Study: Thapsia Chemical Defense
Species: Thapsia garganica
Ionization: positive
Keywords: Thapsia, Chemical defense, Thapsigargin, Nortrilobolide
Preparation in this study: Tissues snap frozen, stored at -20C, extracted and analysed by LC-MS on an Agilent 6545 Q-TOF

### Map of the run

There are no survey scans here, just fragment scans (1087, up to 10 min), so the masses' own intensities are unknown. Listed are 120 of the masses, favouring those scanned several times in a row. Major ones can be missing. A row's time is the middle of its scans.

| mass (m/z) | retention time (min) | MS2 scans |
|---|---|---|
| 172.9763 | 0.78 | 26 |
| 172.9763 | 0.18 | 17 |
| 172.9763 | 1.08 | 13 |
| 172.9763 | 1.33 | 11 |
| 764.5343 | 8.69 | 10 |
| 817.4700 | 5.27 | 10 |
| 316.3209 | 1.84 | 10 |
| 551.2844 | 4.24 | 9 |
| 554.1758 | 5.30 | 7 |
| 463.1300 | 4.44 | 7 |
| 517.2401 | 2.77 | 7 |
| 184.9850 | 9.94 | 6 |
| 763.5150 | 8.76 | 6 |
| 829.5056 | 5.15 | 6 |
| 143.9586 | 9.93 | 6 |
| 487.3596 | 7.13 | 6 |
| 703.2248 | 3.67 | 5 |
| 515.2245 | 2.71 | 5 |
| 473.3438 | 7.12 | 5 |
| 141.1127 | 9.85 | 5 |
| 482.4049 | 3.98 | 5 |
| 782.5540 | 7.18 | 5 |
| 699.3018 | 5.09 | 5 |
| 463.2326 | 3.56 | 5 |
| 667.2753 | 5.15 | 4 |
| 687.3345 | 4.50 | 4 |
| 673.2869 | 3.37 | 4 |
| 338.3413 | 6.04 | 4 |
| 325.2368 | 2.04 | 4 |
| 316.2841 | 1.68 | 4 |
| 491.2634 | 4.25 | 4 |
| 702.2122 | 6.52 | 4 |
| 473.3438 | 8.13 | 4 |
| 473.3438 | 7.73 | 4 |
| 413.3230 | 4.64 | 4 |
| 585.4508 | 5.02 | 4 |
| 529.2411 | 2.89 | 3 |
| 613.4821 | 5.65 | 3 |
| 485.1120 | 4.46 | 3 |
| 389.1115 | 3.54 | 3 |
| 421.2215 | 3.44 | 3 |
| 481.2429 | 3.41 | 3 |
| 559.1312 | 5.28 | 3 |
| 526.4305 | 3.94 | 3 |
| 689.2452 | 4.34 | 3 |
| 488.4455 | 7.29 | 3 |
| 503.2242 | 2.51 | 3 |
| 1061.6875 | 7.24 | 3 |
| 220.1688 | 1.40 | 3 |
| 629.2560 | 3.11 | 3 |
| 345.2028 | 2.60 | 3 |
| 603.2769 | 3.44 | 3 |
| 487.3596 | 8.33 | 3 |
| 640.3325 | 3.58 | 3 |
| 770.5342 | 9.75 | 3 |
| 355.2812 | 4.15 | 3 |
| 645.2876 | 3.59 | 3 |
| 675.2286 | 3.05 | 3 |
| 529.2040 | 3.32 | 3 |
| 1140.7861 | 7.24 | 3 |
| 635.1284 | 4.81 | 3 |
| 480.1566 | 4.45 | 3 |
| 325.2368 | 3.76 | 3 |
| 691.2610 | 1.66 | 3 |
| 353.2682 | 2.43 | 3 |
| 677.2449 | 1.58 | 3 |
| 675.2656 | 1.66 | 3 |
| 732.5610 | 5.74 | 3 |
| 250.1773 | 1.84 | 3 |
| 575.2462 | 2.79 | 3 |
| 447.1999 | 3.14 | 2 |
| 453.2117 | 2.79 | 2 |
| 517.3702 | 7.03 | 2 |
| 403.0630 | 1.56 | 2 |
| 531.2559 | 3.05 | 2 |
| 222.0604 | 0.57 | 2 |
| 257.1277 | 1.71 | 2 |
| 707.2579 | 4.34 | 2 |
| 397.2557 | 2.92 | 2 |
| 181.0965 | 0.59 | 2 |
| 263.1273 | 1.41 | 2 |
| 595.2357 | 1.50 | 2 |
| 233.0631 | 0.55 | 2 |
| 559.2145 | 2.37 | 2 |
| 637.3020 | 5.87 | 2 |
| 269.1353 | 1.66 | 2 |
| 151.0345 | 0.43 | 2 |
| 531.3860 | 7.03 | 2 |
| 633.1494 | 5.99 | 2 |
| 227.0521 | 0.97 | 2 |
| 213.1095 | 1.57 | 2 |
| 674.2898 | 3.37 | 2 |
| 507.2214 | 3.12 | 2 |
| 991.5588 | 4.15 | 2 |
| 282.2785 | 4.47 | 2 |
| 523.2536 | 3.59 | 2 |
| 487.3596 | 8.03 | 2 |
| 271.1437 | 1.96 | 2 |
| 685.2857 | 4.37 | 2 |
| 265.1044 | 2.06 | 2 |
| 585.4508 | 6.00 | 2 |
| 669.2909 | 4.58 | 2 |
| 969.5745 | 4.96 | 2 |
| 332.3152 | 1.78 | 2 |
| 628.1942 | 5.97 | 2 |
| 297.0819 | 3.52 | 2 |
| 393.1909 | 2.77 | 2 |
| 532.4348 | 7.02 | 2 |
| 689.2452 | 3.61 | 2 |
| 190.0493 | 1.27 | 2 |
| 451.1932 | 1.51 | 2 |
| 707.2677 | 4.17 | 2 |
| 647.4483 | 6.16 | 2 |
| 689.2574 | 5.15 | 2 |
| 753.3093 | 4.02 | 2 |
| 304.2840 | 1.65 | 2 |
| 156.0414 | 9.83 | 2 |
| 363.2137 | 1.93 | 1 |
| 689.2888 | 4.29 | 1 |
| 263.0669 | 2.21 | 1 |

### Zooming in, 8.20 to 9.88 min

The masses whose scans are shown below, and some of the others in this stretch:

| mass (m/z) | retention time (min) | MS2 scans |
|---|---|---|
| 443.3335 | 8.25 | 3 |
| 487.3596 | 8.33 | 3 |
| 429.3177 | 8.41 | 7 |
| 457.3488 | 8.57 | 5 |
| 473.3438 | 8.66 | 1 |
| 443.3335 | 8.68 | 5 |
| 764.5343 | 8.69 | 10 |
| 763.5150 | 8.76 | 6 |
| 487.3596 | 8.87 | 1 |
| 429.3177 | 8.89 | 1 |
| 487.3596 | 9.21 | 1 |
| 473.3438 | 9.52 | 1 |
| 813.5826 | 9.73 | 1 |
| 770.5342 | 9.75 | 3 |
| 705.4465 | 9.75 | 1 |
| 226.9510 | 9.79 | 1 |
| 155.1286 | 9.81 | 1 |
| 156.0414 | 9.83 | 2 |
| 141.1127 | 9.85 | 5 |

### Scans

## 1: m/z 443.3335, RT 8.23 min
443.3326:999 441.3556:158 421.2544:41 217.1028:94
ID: Tentative composition C23H48NaO6+. This scan alone may not settle the call.

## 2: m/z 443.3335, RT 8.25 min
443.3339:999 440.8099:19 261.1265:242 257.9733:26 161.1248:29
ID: Tentative composition C23H48NaO6+. This scan alone may not settle the call.

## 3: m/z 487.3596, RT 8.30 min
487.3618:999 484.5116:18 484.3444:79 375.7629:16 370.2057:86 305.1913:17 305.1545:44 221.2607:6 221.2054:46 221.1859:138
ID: Tentative composition C25H52NaO7+. This scan alone may not settle the call.

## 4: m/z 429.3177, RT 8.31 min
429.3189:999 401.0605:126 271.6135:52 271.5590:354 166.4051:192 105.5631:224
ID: Tentative composition C22H46NaO6+. This scan alone may not settle the call.

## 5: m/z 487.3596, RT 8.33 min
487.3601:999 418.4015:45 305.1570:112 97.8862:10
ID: Tentatively CCCCCCCCCCCCCOCCOCCOCCOCCOCCOCCO or a related isomer (C25H52O7, [M+Na]+). Estimated probability 0.53. Likely class: Organooxygen compounds.

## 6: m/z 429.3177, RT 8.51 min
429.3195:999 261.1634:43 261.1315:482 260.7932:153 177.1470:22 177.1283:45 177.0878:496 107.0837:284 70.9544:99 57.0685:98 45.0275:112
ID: Tentative composition C22H46NaO6+. This scan alone may not settle the call. Estimated probability 0.69.

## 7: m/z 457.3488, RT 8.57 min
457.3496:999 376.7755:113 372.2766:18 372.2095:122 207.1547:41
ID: Tentative composition C24H50NaO6+. This scan alone may not settle the call.

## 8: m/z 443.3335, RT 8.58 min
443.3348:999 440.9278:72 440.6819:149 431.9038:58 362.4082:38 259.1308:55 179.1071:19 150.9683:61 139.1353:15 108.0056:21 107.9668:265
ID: Tentative composition C23H48NaO6+. This scan alone may not settle the call.

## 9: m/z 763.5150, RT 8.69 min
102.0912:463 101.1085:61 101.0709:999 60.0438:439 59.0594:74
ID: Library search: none. No confident formula. Low-mass fragments fit 102.0912 C5H12NO+, 101.0709 C4H9N2O+, 60.0438 C2H6NO+, 59.0594 C2H7N2+.

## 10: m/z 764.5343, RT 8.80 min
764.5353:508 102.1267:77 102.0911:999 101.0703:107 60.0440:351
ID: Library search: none. No confident formula. Low-mass fragments fit 102.1267 C6H16N+, 102.0911 C5H12NO+, 101.0703 C4H9N2O+, 60.0440 C2H6NO+.

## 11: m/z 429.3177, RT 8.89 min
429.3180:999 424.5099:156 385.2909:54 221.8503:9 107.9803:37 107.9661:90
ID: Tentative composition C22H46NaO6+. This scan alone may not settle the call.

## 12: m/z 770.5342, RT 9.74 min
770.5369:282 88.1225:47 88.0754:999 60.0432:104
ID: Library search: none. No confident formula. Low-mass fragments fit 88.0754 C4H10NO+, 60.0432 C2H6NO+.

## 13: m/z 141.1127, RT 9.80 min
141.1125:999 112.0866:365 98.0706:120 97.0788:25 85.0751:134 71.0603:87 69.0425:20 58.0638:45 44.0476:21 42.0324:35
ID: Methenamine, C6H12N4, [M+H]+, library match (level 2). SMILES C1N2CN3CN1CN(C2)C3

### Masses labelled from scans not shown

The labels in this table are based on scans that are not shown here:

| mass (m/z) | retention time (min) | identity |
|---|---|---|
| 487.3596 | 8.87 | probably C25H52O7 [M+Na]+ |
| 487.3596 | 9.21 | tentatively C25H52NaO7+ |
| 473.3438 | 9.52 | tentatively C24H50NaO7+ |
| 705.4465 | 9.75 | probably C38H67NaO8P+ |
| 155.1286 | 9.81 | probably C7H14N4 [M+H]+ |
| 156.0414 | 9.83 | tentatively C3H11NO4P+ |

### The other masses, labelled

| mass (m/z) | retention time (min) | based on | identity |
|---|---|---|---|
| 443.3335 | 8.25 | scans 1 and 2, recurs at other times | tentatively C23H48NaO6+ (perhaps background, or a peak's tail) |
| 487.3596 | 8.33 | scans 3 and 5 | tentatively CCCCCCCCCCCCCOCCOCCOCCOCCOCCOCCO or an isomer, C25H52O7 [M+Na]+, usually a lab contaminant |
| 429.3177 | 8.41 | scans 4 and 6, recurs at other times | tentatively C22H46NaO6+ (perhaps background, or a peak's tail) |
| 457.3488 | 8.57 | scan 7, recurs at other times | tentatively C24H50NaO6+ (perhaps background, or a peak's tail) |
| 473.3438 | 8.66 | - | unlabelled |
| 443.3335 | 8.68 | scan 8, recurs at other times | tentatively C23H48NaO6+ (perhaps background, or a peak's tail) |
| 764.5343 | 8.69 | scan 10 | unlabelled |
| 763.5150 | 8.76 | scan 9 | unlabelled |
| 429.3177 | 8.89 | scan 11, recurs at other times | tentatively C22H46NaO6+ (perhaps background, or a peak's tail) |
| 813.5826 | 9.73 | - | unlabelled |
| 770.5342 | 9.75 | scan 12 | unlabelled |
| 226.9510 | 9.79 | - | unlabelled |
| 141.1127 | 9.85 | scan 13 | putatively Methenamine, C6H12N4 [M+H]+, usually a lab contaminant |